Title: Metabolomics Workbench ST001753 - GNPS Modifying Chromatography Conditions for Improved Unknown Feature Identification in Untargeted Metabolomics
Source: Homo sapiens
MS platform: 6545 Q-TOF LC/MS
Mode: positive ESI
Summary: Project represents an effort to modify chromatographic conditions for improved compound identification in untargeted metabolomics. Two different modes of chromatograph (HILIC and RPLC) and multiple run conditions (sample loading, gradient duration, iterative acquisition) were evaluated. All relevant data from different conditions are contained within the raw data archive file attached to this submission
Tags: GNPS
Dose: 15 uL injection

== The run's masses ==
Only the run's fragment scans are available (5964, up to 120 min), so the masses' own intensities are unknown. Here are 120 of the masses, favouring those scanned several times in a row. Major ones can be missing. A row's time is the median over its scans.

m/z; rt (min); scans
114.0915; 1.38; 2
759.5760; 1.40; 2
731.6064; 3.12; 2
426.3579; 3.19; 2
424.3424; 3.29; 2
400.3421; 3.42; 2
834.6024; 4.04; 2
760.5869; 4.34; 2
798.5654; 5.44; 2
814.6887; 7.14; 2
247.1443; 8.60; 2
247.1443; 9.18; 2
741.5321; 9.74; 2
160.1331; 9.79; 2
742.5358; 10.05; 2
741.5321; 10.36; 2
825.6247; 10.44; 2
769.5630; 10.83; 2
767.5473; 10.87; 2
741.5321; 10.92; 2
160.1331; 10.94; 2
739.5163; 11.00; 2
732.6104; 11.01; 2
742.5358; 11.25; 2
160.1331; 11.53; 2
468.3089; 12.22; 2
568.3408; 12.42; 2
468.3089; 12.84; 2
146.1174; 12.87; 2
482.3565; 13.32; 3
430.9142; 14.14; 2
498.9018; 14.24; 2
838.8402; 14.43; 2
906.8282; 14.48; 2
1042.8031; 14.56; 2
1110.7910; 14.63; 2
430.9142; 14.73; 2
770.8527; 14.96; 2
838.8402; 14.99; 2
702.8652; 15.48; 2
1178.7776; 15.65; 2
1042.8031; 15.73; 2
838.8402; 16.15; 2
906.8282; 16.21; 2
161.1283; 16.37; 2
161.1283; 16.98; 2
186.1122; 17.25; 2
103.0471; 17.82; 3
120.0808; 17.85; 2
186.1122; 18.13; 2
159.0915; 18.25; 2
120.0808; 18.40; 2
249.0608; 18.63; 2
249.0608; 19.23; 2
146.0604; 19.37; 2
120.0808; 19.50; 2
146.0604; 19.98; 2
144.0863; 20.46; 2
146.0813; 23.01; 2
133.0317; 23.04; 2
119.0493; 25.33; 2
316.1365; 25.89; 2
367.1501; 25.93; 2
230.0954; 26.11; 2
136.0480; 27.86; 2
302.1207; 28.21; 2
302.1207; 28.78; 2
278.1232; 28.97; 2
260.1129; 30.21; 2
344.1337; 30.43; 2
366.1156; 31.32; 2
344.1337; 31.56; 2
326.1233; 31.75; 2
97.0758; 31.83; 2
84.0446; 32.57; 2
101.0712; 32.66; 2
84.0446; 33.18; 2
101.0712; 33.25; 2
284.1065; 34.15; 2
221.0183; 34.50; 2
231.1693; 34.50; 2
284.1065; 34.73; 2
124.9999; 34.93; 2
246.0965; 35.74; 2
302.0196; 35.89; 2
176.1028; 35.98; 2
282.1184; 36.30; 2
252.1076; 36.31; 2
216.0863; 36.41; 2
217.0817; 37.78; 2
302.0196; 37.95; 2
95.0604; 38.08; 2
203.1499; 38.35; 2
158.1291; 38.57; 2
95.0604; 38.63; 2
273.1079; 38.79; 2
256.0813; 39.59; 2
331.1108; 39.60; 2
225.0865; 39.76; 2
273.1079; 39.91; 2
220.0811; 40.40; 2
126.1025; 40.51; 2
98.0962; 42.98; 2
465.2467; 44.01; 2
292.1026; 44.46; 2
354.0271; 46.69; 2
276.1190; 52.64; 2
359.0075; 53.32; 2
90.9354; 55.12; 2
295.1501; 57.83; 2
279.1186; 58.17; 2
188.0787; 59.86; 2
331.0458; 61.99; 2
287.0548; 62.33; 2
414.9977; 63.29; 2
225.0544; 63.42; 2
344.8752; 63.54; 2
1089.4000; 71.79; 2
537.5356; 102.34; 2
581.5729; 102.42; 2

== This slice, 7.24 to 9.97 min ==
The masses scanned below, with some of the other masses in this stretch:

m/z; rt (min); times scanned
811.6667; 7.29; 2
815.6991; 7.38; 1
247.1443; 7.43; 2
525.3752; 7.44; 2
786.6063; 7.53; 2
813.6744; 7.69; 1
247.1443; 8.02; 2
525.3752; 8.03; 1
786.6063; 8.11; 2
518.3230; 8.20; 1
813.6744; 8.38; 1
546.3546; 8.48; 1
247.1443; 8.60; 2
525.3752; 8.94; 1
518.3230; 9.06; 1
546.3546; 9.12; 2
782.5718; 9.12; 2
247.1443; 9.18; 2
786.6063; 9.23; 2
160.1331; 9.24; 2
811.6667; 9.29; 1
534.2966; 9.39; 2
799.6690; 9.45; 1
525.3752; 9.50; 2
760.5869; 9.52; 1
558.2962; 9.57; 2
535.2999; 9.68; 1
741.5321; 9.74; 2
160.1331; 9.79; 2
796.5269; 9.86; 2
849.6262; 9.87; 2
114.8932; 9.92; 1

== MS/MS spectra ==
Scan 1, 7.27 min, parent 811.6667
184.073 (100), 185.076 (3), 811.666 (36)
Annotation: [M+H]+ of SM 42:3;O2, C47H91N2O6P (rule-based lipid annotation). Only the total of carbons and double bonds is known.
Peak formulas, by exact mass: 811.666 = C47H92N2O6P+ precursor; 184.073 = C5H15NO4P+

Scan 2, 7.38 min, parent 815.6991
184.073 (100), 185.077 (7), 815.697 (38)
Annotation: Fragments are those of a sphingomyelin. Mass fits SM 42:1;O2, C47H95N2O6P, as [M+H]+.
Peak formulas, by exact mass: 815.697 = C47H96N2O6P+ precursor; 184.073 = C5H15NO4P+

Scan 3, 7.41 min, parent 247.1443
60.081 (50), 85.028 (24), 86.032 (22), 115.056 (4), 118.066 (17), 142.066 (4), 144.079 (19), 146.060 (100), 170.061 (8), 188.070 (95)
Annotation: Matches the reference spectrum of Hypaphorine. Formula C14H18N2O2, ion [M+H]+, structure O=C([O-])C(Cc1c[nH]c2ccccc12)[N+](C)(C)C.
Peak formulas, by exact mass: 188.070 = C11H10NO2+ loss of C3H9N; 170.061 = C11H8NO+; 146.060 = C9H8NO+; 142.066 = C10H8N+; 118.066 = C8H8N+ from *c1c[nH]c2ccccc12; 60.081 = C3H10N+ protonated trimethylamine

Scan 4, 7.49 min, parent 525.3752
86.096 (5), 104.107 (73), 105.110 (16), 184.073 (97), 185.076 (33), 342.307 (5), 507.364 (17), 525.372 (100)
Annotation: The ion is C26H55NO7P+. The selected precursor is its M+1 isotope peak. Estimated probability 0.98.

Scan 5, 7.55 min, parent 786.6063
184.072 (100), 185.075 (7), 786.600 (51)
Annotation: Tentative composition C44H85NO8P+. A better scan would help confirm this. Estimated probability 0.76.
Peak formulas, by exact mass: 786.600 = C44H85NO8P+ precursor; 184.072 = C5H15NO4P+

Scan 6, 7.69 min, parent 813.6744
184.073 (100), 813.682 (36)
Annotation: A weak lead: SM 42:3;O2, C47H91N2O6P, [M+H]+. The selected precursor is its M+2 isotope peak. Estimated probability 0.56.

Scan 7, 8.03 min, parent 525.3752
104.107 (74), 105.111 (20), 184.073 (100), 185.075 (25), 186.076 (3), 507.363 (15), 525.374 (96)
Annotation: The ion is C26H55NO7P+. The selected precursor is its M+1 isotope peak. Estimated probability 0.98.

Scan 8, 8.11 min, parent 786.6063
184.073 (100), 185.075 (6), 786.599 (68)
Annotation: Tentative composition C44H85NO8P+. A better scan would help confirm this. Estimated probability 0.63.
Peak formulas, by exact mass: 786.599 = C44H85NO8P+ precursor; 184.073 = C5H15NO4P+

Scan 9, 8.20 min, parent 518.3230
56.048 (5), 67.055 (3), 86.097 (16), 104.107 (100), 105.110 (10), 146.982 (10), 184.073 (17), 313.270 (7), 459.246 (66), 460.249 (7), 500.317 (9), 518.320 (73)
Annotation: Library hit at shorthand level: LPC 16:0 | C24H50NO7P | [M+Na]+. The spectrum gives chain length, not branching or attachment site.
Peak formulas, by exact mass: 518.320 = C24H50NNaO7P+ precursor; 459.246 = C21H41NaO7P+ loss of C3H9N; 146.982 = C2H5NaO4P+; 104.107 = C5H14NO+; 86.097 = C5H12N+

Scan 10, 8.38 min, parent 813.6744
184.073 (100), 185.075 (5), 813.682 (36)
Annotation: Probably SM 42:3;O2, C47H91N2O6P, as [M+H]+. The selected precursor is its M+2 isotope peak. Estimated probability 0.75.

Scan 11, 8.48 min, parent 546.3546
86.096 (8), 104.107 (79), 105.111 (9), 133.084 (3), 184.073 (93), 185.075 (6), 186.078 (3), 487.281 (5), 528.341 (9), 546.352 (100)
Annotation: C28H53NO7P+; most likely C28H52NO7P as [M+H]+. No structure assigned. Estimated probability 0.96. Likely class: Glycerophospholipids.
Peak formulas, by exact mass: 546.352 = C28H53NO7P+ precursor; 528.341 = C28H51NO6P+ loss of H2O; 487.281 = C25H44O7P+ loss of C3H9N; 184.073 = C5H15NO4P+; 104.107 = C5H14NO+; 86.096 = C5H12N+

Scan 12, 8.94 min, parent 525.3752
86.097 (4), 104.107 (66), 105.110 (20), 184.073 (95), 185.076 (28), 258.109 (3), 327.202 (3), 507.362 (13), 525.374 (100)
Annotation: The ion is C26H55NO7P+. The selected precursor is its M+1 isotope peak. Estimated probability 0.98.

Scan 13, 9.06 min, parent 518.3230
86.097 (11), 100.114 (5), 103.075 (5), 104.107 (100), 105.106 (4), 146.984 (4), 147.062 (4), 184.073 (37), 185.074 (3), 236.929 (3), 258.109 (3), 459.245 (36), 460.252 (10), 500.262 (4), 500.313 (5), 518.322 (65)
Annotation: Probably LPC 16:0, C24H50NO7P, as [M+Na]+. Another ion of the same compound would help confirm this. Estimated probability 0.84.
Peak formulas, by exact mass: 518.322 = C24H50NNaO7P+ precursor; 500.313 = C24H48NNaO6P+ loss of H2O; 104.107 = C5H14NO+; 103.075 = C5H11O2+

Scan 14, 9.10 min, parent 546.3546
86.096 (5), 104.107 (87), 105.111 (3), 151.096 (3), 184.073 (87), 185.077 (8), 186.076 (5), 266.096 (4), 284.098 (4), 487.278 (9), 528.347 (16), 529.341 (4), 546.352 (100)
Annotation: C28H53NO7P+; most likely C28H52NO7P as [M+H]+. No structure assigned. Estimated probability 0.95.
Peak formulas, by exact mass: 546.352 = C28H53NO7P+ precursor; 528.347 = C28H51NO6P+ loss of H2O; 184.073 = C5H15NO4P+; 104.107 = C5H14NO+; 86.096 = C5H12N+

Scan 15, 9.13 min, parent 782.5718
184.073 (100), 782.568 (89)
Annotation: C44H81NO8P+; most likely C44H80NO8P as [M+H]+. No structure assigned. Estimated probability 0.90.
Peak formulas, by exact mass: 184.073 = C5H15NO4P+

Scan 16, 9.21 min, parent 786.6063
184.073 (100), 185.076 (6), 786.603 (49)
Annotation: Tentative composition C44H85NO8P+. Estimated probability 0.86. Likely class: Glycerophospholipids. A better scan would help confirm this.
Peak formulas, by exact mass: 786.603 = C44H85NO8P+ precursor; 184.073 = C5H15NO4P+

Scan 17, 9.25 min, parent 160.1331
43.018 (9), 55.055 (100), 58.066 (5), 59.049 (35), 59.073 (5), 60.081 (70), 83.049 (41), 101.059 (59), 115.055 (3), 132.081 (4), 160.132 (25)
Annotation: The ion is C8H18NO2+. Estimated probability 1.00.
Peak formulas, by exact mass: 160.132 = C8H18NO2+ precursor; 101.059 = C5H9O2+ loss of C3H9N; 83.049 = C5H7O+; 60.081 = C3H10N+; 59.049 = C3H7O+; 58.066 = C3H8N+; 55.055 = C4H7+; 43.018 = C2H3O+

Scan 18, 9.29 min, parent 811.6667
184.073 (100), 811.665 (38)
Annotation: Lipid SM 42:3;O2 (C47H91N2O6P, [M+H]+); chains and positions are not fixed. Estimated probability 0.94.
Peak formulas, by exact mass: 811.665 = C47H92N2O6P+ precursor; 184.073 = C5H15NO4P+

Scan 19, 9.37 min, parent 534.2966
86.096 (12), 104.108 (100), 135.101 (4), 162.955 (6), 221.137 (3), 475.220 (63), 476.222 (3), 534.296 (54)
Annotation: Probably LPC 16:0, C24H50NO7P, as [M+K]+. A better scan would help confirm this. Estimated probability 0.78.
Peak formulas, by exact mass: 534.296 = C24H50KNO7P+ precursor; 475.220 = C21H41KO7P+ loss of C3H9N; 162.955 = C2H5KO4P+; 135.101 = C6H15O3+; 104.108 = C5H14NO+; 86.096 = C5H12N+

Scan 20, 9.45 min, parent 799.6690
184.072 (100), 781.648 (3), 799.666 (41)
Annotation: [M+H]+ of SM 41:2;O2, C46H91N2O6P (rule-based lipid annotation).
Peak formulas, by exact mass: 799.666 = C46H92N2O6P+ precursor; 184.072 = C5H15NO4P+

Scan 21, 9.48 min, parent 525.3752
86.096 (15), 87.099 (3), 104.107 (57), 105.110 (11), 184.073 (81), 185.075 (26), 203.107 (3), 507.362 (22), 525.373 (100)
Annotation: The ion is C26H55NO7P+. The selected precursor is its M+1 isotope peak. Estimated probability 0.98.

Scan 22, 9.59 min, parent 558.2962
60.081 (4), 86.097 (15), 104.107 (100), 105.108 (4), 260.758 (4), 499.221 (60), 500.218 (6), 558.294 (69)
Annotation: A weak lead: LPC 18:2, C26H50NO7P, [M+K]+. Estimated probability 0.57.
Peak formulas, by exact mass: 558.294 = C26H50KNO7P+ precursor; 500.218 = C22H40KNO7P+ loss of C4H10; 499.221 = C23H41KO7P+ loss of C3H9N; 104.107 = C5H14NO+; 60.081 = C3H10N+

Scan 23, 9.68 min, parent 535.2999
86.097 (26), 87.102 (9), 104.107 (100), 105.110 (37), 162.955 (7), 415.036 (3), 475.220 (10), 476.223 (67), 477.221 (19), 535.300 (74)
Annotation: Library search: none. No formula scored well. Mass differences fit C3H9N to 476.223. Fragments with one fitting formula: 104.107 C5H14NO+, 86.097 C5H12N+. Often a marker: 104.107 (choline); isomers are possible.

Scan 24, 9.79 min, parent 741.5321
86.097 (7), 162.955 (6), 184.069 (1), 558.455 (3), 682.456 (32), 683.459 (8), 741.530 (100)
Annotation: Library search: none. No formula scored well. Mass differences fit C3H9N to 682.456. Fragments with one fitting formula: 86.097 C5H12N+. Often a marker: 86.097 (leucine or isoleucine immonium); isomers are possible.

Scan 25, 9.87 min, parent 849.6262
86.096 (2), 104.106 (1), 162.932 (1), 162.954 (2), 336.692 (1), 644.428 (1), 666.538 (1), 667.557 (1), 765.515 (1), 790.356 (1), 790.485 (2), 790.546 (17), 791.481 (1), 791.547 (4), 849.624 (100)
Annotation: Probably SM 42:3;O2, C47H91N2O6P, as [M+K]+. Another ion of the same compound would help confirm this. Estimated probability 0.81.
Peak formulas, by exact mass: 849.624 = C47H91KN2O6P+ precursor; 790.546 = C44H82KNO6P+ loss of C3H9N; 104.106 = C5H14NO+; 86.096 = C5H12N+

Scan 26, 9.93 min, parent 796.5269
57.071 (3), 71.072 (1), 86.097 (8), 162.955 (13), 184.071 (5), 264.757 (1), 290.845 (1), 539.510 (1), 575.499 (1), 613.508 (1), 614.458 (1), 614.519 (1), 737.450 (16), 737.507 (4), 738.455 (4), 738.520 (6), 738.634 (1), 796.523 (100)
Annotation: Tentative composition C42H80KNO8P+. Estimated probability 0.50.
Peak formulas, by exact mass: 796.523 = C42H80KNO8P+ precursor; 738.520 = C40H78KNO6P+ loss of C2H2O2; 737.450 = C39H71KO8P+ loss of C3H9N; 162.955 = C2H5KO4P+; 86.097 = C5H12N+

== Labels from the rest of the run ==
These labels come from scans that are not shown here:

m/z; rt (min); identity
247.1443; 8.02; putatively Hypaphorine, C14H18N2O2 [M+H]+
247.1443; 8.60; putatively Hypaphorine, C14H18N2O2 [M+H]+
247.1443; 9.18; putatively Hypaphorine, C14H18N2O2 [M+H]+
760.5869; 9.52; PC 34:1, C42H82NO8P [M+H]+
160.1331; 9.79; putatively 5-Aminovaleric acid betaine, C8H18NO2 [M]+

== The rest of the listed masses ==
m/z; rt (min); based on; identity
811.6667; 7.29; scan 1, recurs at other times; SM 42:3;O2, C47H91N2O6P [M+H]+ (perhaps background, or a peak's tail)
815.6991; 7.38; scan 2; SM 42:1;O2, C47H95N2O6P [M+H]+
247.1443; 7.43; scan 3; putatively Hypaphorine, C14H18N2O2 [M+H]+
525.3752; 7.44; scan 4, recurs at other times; perhaps an isotope peak of C26H55NO7P+ (perhaps background, or a peak's tail)
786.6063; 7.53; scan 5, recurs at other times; tentatively C44H85NO8P+ (perhaps background, or a peak's tail)
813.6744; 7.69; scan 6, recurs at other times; perhaps an isotope peak of C47H92N2O6P+ (perhaps background, or a peak's tail)
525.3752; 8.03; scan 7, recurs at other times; perhaps an isotope peak of C26H55NO7P+ (perhaps background, or a peak's tail)
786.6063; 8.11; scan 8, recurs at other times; tentatively C44H85NO8P+ (perhaps background, or a peak's tail)
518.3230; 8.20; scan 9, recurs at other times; putatively LPC 16:0, C24H50NO7P [M+Na]+ (perhaps background, or a peak's tail)
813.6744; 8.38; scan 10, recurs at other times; perhaps an isotope peak of C47H92N2O6P+ (perhaps background, or a peak's tail)
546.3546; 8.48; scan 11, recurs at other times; probably C28H52NO7P [M+H]+ (perhaps background, or a peak's tail)
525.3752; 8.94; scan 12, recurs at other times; perhaps an isotope peak of C26H55NO7P+ (perhaps background, or a peak's tail)
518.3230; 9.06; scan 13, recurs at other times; likely LPC 16:0, C24H50NO7P [M+Na]+ (perhaps background, or a peak's tail)
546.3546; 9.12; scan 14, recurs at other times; probably C28H52NO7P [M+H]+ (perhaps background, or a peak's tail)
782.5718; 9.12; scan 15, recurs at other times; probably C44H80NO8P [M+H]+ (perhaps background, or a peak's tail)
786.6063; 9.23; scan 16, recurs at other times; tentatively C44H85NO8P+ (perhaps background, or a peak's tail)
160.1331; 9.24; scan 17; C8H18NO2+
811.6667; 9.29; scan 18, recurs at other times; SM 42:3;O2, C47H91N2O6P [M+H]+ (perhaps background, or a peak's tail)
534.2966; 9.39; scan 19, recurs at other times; likely LPC 16:0, C24H50NO7P [M+K]+ (perhaps background, or a peak's tail)
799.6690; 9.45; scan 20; SM 41:2;O2, C46H91N2O6P [M+H]+
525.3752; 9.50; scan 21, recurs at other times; perhaps an isotope peak of C26H55NO7P+ (perhaps background, or a peak's tail)
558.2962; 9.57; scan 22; tentatively LPC 18:2, C26H50NO7P [M+K]+
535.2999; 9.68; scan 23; unassigned
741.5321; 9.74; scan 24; unassigned
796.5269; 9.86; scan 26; tentatively C42H80KNO8P+
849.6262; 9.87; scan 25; likely SM 42:3;O2, C47H91N2O6P [M+K]+
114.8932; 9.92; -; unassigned